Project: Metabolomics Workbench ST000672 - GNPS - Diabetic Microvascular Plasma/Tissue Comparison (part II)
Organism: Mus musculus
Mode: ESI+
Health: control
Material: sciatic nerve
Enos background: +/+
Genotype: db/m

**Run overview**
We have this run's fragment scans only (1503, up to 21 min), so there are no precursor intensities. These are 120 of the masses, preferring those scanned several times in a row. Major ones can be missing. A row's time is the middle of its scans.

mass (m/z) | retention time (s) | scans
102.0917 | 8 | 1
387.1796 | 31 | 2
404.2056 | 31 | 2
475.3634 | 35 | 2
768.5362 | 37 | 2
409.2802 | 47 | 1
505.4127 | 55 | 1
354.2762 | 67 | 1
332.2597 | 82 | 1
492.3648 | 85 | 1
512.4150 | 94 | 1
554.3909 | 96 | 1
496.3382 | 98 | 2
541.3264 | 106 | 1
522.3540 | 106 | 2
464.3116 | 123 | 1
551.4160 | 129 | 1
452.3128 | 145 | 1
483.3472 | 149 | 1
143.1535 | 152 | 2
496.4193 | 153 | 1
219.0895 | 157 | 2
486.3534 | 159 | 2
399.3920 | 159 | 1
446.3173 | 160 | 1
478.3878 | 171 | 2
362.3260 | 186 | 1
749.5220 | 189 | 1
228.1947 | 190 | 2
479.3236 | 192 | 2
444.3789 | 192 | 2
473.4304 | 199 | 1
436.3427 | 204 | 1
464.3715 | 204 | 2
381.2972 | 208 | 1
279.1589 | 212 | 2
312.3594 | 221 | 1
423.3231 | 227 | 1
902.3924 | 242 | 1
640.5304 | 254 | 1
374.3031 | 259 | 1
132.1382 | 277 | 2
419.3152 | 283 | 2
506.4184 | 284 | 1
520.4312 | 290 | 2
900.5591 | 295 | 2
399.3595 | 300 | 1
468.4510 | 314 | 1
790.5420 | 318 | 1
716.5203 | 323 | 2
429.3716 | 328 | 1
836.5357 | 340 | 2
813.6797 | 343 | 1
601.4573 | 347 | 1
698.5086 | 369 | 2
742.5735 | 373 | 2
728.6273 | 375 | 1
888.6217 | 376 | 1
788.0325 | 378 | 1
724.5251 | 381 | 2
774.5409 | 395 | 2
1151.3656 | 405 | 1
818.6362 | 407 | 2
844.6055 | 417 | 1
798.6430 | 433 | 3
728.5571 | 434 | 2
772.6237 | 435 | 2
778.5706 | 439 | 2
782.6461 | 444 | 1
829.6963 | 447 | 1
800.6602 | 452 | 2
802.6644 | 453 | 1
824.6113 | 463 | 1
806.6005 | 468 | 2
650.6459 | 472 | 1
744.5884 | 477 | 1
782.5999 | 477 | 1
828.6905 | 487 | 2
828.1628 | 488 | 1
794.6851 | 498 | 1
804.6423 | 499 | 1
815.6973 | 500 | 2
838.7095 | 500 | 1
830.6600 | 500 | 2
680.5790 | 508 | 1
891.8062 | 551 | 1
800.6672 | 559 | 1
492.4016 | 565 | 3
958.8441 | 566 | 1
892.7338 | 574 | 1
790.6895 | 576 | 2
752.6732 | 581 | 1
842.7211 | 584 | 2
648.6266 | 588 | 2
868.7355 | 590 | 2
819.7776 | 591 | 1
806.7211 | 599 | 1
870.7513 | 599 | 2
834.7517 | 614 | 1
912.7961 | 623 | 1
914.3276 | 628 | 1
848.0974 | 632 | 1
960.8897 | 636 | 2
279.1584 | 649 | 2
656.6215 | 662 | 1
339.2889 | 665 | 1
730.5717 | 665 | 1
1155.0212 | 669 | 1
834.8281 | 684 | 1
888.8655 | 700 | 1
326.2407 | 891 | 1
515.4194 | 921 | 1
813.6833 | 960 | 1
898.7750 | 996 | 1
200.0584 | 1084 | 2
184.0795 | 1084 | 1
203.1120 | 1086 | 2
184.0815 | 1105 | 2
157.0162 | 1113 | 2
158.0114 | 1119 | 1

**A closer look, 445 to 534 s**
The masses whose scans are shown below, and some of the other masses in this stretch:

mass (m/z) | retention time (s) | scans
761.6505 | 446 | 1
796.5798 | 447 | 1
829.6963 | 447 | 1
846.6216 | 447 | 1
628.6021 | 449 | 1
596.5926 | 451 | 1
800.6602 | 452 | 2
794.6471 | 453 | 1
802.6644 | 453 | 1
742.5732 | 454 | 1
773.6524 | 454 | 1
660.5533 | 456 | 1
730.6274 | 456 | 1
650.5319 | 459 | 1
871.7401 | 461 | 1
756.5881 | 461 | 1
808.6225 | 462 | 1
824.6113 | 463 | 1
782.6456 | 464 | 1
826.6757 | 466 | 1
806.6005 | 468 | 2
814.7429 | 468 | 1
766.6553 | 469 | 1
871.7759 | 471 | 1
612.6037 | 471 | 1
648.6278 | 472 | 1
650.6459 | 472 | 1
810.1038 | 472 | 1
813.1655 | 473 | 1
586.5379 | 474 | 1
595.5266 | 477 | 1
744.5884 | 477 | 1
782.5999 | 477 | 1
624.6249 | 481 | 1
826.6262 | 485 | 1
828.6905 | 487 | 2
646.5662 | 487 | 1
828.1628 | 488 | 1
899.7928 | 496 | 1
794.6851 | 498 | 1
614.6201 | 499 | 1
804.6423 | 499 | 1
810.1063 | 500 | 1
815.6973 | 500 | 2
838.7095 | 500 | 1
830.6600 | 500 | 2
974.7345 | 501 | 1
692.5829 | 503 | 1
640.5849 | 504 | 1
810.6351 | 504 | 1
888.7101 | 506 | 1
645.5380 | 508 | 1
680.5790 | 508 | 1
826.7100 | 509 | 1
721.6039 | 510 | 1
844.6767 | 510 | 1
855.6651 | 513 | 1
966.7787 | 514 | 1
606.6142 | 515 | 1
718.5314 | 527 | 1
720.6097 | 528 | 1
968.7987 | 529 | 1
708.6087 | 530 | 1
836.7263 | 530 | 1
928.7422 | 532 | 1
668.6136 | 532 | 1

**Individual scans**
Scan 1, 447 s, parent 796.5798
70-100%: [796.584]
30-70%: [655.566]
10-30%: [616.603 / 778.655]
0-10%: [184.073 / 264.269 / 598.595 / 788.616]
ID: Ion formula C45H83NO8P+; adduct and structure open. Confidence 0.99.
Peaks: 184.073: C5H15NO4P+; 264.269: C18H34N+; 598.595: C41H76NO+ (C4H7O7P lost); 616.603: C41H78NO2+ (C4H5O6P lost); 655.566: C43H75O4+ (C2H8NO4P lost); 796.584: C45H83NO8P+ precursor

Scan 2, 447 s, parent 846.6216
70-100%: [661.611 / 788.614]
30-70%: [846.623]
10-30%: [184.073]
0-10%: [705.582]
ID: Likely formula C46H88NO10P ([M+H]+, ion C46H89NO10P+). Confidence 1.00. Class: Glycerophospholipids.
Peaks: 184.073: C5H15NO4P+; 661.611: C43H81O4+ (C3H8NO6P lost); 788.614: C44H87NO8P+ (C2H2O2 lost); 846.623: C46H89NO10P+ precursor

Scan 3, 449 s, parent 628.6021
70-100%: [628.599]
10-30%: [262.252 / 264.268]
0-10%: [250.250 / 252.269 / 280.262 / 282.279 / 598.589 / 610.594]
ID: Ion formula C42H78NO2+; adduct and structure open. Confidence 0.99. Class: Sphingolipids.
Peaks: 252.269: C17H34N+; 262.252: C18H32N+; 264.268: C18H34N+; 280.262: C18H34NO+; 282.279: C18H36NO+; 598.589: C41H76NO+ (CH2O lost); 610.594: C42H76NO+ (H2O lost); 628.599: C42H78NO2+ precursor

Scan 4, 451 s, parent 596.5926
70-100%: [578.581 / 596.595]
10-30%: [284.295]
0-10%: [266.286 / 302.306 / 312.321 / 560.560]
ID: Best formula C38H77NO3 as [M+H]+; not identified further.
Peaks: 266.286: C18H36N+; 284.295: C18H38NO+; 302.306: C18H40NO2+; 596.595: C38H78NO3+ precursor

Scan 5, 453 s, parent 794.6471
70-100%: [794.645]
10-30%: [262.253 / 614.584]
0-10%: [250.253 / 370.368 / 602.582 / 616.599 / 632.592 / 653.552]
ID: Likely formula C47H87NO8 ([M+H]+, ion C47H88NO8+). Confidence 0.94. Class: Sphingolipids.
Peaks: 250.253: C17H32N+; 262.253: C18H32N+; 370.368: C23H48NO2+; 602.582: C44H74+•; 616.599: C41H78NO2+ (C6H10O6 lost); 632.592: C45H76O+•; 794.645: C47H88NO8+ precursor

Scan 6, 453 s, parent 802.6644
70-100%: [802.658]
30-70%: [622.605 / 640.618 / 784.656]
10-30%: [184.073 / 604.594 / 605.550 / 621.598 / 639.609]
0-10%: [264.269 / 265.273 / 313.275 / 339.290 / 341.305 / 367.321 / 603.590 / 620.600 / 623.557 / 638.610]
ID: Mass differences fit H2O to 784.656, C6H12O6 to 622.605. No formula scored well. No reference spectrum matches.

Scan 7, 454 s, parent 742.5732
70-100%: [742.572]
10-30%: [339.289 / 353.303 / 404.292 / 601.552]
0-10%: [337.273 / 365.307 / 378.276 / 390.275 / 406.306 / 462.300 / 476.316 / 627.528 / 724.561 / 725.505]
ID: Likely formula C42H80NO7P ([M+H]+, ion C42H81NO7P+). Confidence 0.98.
Peaks: 337.273: C21H37O3+; 339.289: C21H39O3+; 353.303: C22H41O3+; 378.276: C19H41NO4P+; 390.275: C20H41NO4P+; 404.292: C21H43NO4P+; 406.306: C21H45NO4P+; 462.300: C23H45NO6P+; 476.316: C24H47NO6P+; 601.552: C40H73O3+ (C2H8NO4P lost); 724.561: C42H79NO6P+ (H2O lost); 742.572: C42H81NO7P+ precursor

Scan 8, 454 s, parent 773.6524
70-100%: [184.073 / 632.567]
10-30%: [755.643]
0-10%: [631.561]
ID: Fragments are those of a sphingomyelin. Mass fits SM 39:1;O2, C44H89N2O6P, as [M+H]+.
Peaks: 184.073: C5H15NO4P+; 755.643: C44H88N2O5P+ (H2O lost)

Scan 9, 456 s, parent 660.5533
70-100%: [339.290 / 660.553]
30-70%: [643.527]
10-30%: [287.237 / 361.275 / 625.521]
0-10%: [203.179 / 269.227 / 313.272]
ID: Lipid: DG 18:1_20:4 (C41H70O5, [M+NH4]+).
Peaks: 203.179: C15H23+; 269.227: C20H29+; 287.237: C20H31O+; 313.272: C19H37O3+; 339.290: C21H39O3+; 361.275: C23H37O3+; 625.521: C41H69O4+ (H2O + NH3 lost); 643.527: C41H71O5+ (NH3 lost); 660.553: C41H74NO5+ precursor

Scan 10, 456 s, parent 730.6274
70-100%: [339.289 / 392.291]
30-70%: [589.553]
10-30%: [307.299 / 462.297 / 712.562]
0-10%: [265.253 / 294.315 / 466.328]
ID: Formula candidates: C46H84NO5+, score 0.18. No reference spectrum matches.

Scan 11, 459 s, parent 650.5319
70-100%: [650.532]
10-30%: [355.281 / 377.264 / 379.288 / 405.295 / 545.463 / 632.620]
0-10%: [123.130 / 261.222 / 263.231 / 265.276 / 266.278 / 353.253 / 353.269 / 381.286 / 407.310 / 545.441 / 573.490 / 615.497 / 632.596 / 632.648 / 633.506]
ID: Mass differences fit NH3 to 633.506, H2O + NH3 to 615.497. No formula scored well. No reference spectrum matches.

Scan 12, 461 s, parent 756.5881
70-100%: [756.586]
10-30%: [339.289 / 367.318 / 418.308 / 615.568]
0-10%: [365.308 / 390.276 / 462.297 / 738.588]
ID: Likely formula C43H82NO7P ([M+H]+, ion C43H83NO7P+). Confidence 0.97.
Peaks: 339.289: C21H39O3+; 367.318: C23H43O3+; 418.308: C22H45NO4P+; 462.297: C23H45NO6P+; 615.568: C41H75O3+ (C2H8NO4P lost); 756.586: C43H83NO7P+ precursor

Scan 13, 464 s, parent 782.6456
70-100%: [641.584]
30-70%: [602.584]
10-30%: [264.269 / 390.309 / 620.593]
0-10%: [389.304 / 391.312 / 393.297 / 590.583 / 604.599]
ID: Likely formula C46H87NO8 ([M+H]+, ion C46H88NO8+). Confidence 0.91.
Peaks: 264.269: C18H34N+; 389.304: C25H41O3+; 590.583: C39H76NO2+ (C7H12O6 lost); 602.584: C40H76NO2+ (C6H12O6 lost); 604.599: C40H78NO2+ (C6H10O6 lost); 620.593: C40H78NO3+ (C6H10O5 lost); 641.584: C43H77O3+

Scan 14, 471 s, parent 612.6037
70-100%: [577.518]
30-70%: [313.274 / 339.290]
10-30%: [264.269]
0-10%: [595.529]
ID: Best ion formula, uncertain: C42H78NO+. This ion alone may not settle the call. Some main peaks are unassigned, so the spectrum may be mixed.

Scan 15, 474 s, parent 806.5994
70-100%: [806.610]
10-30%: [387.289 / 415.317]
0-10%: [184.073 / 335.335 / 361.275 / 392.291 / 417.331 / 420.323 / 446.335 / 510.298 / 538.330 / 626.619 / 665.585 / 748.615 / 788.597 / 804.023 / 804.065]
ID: Ion formula C47H85NO7P+; adduct and structure open. Confidence 0.98.
Peaks: 184.073: C5H15NO4P+; 361.275: C23H37O3+; 387.289: C25H39O3+; 392.291: C20H43NO4P+; 420.323: C22H47NO4P+; 510.298: C27H45NO6P+; 538.330: C29H49NO6P+; 748.615: C46H85O5P+•; 788.597: C47H83NO6P+ (H2O lost); 806.610: C47H85NO7P+ precursor

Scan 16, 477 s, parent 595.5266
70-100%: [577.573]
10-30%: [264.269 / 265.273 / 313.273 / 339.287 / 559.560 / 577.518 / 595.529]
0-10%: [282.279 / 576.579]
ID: Best ion formula, uncertain: C37H71O5+. Some main peaks are unassigned, so the spectrum may be mixed.

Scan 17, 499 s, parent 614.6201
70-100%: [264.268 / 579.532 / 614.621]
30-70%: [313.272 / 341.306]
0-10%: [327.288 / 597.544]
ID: Best ion formula, uncertain: C42H80NO+. This ion alone may not settle the call. Some main peaks are unassigned, so the spectrum may be mixed.

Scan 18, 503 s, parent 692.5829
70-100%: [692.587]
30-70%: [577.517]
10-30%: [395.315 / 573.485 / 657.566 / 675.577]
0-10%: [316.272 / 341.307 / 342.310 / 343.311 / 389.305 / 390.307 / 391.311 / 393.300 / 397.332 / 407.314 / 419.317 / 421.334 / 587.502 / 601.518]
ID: Best ion formula, uncertain: C42H78NO6+. Confidence 0.69.
Peaks: 341.307: C21H41O3+; 389.305: C25H41O3+; 393.300: C24H41O4+; 395.315: C24H43O4+; 397.332: C24H45O4+; 407.314: C25H43O4+; 419.317: C26H43O4+; 421.334: C26H45O4+; 573.485: C37H65O4+ (C5H13NO2 lost); 577.517: C37H69O4+ (C5H9NO2 lost); 587.502: C38H67O4+ (C4H11NO2 lost); 601.518: C39H69O4+ (C3H9NO2 lost); 657.566: C42H75NO4+•; 675.577: C42H77NO5+•; 692.587: C42H78NO6+ precursor

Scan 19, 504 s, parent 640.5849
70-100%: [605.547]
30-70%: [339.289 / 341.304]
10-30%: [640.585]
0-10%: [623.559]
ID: Fragments are those of a diacylglycerol. Mass fits DG 18:0_18:1, C39H74O5, as [M+NH4]+.
Peaks: 339.289: C21H39O3+; 341.304: C21H41O3+; 605.547: C39H73O4+ (H2O + NH3 lost); 623.559: C39H75O5+ (NH3 lost); 640.585: C39H78NO5+ precursor

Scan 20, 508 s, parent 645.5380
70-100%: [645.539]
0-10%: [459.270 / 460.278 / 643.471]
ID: Appears at about the same time as scan 19, and together they fit one molecule, C39H74O5, as [M+NH4]+ there and [M+Na]+ here. The ion is then C39H74NaO5+.

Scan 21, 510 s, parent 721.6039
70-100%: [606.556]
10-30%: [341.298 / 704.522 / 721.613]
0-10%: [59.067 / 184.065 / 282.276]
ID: Best ion formula, uncertain: C43H81N2O6+. This ion alone may not settle the call. Confidence 0.79.

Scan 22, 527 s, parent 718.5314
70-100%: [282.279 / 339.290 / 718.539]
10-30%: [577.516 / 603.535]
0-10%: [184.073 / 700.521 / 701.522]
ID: Likely formula C39H76NO8P ([M+H]+, ion C39H77NO8P+). Confidence 0.95.
Peaks: 184.073: C5H15NO4P+; 282.279: C18H36NO+; 339.290: C21H39O3+; 577.516: C37H69O4+ (C2H8NO4P lost); 718.539: C39H77NO8P+ precursor

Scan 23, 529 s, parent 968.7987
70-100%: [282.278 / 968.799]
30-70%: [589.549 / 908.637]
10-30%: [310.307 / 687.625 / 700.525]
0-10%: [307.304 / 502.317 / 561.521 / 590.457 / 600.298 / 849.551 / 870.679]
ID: Tentatively CCCCCCCCC=CCCCCCCCC(=O)OC(COC=CCCCCCCCCCCCCCCCC)COP(=O)(O)OCCNC(=O)CCCCCCCCCCCCCCC or a related isomer (C57H110NO8P, [M+H]+). Confidence 0.51.
Peaks: 282.278: C18H36NO+; 561.521: C37H69O3+; 590.457: C32H65NO6P+; 700.525: C39H75NO7P+; 968.799: C57H111NO8P+ precursor

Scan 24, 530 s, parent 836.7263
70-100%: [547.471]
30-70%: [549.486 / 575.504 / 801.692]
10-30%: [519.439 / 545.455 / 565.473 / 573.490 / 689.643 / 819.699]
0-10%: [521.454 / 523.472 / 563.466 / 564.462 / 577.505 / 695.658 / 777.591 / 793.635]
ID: Best ion formula, uncertain: C51H98NO7+.
Peaks: 519.439: C33H59O4+; 521.454: C33H61O4+; 523.472: C33H63O4+; 547.471: C35H63O4+; 549.486: C35H65O4+; 563.466: C35H63O5+; 564.462: C34H62NO5+; 565.473: C34H63NO5+•; 575.504: C37H67O4+; 577.505: C33H69O7+; 689.643: C45H85O4+ (C6H13NO3 lost); 695.658: C44H87O5+ (C7H11NO2 lost); 801.692: C51H93O6+ (H2O + NH3 lost)

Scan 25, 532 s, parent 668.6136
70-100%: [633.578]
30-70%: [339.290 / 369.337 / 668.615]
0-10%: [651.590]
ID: Level 3: DG 18:1_20:0 | C41H78O5 | [M+NH4]+.
Peaks: 339.290: C21H39O3+; 369.337: C23H45O3+; 633.578: C41H77O4+ (H2O + NH3 lost); 651.590: C41H79O5+ (NH3 lost); 668.615: C41H82NO5+ precursor

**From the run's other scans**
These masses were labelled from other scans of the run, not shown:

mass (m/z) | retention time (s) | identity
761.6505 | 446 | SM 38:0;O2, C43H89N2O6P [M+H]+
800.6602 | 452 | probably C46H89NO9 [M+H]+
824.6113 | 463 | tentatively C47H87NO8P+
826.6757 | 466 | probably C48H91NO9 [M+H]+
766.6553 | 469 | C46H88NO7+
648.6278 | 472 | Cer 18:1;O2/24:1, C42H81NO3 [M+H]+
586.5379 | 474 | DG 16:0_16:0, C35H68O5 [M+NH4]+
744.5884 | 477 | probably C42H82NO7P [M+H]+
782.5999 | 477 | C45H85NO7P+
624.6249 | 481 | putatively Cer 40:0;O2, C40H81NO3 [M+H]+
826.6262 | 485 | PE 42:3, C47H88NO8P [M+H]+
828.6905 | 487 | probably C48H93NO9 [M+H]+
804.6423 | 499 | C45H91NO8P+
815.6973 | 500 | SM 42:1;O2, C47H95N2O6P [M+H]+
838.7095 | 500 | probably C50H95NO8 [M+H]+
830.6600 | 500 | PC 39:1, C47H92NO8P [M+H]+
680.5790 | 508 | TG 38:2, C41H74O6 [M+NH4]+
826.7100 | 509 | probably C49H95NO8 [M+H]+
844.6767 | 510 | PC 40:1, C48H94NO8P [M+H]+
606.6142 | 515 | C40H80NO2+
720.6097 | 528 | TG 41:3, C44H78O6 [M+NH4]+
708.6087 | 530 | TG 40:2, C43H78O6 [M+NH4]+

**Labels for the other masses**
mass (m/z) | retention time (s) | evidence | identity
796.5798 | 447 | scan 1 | C45H83NO8P+
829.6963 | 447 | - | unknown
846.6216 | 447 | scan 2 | probably C46H88NO10P [M+H]+
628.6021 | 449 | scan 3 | C42H78NO2+
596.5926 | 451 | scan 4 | probably C38H77NO3 [M+H]+
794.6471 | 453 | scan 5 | probably C47H87NO8 [M+H]+
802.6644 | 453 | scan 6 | unknown
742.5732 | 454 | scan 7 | probably C42H80NO7P [M+H]+
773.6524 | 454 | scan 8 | SM 39:1;O2, C44H89N2O6P [M+H]+
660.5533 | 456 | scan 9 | DG 18:1_20:4, C41H70O5 [M+NH4]+
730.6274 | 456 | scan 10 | unknown
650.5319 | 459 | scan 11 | unknown
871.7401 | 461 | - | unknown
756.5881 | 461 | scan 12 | probably C43H82NO7P [M+H]+
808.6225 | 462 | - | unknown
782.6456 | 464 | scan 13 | probably C46H87NO8 [M+H]+
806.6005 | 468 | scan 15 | C47H85NO7P+
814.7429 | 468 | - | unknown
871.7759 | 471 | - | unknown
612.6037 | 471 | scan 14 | tentatively C42H78NO+ (the spectrum may be mixed)
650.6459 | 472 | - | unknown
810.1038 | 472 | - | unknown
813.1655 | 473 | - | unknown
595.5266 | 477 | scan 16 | tentatively C37H71O5+ (the spectrum may be mixed)
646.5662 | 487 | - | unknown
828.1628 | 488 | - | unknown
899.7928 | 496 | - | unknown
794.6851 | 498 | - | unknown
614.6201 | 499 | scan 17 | tentatively C42H80NO+ (the spectrum may be mixed)
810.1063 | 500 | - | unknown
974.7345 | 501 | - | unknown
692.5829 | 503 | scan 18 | tentatively C42H78NO6+
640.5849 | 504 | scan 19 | DG 18:0_18:1, C39H74O5 [M+NH4]+
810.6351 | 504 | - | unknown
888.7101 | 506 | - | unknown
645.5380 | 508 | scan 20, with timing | probably [M+Na]+ of the molecule that gives 640.5849 (DG 18:0_18:1)
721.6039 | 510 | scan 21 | tentatively C43H81N2O6+
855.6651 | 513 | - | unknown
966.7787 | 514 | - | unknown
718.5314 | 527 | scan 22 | probably C39H76NO8P [M+H]+
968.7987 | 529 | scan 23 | tentatively CCCCCCCCC=CCCCCCCCC(=O)OC(COC=CCCCCCCCCCCCCCCCC)COP(=O)(O)OCCNC(=O)CCCCCCCCCCCCCCC or an isomer, C57H110NO8P [M+H]+
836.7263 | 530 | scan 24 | tentatively C51H98NO7+
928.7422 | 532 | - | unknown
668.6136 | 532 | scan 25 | DG 18:1_20:0, C41H78O5 [M+NH4]+

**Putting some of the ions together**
- At 504 s, 2 masses probably come from one molecule, DG 18:0_18:1 (C39H74O5): 640.5849 [M+NH4]+ and 645.5380 [M+Na]+.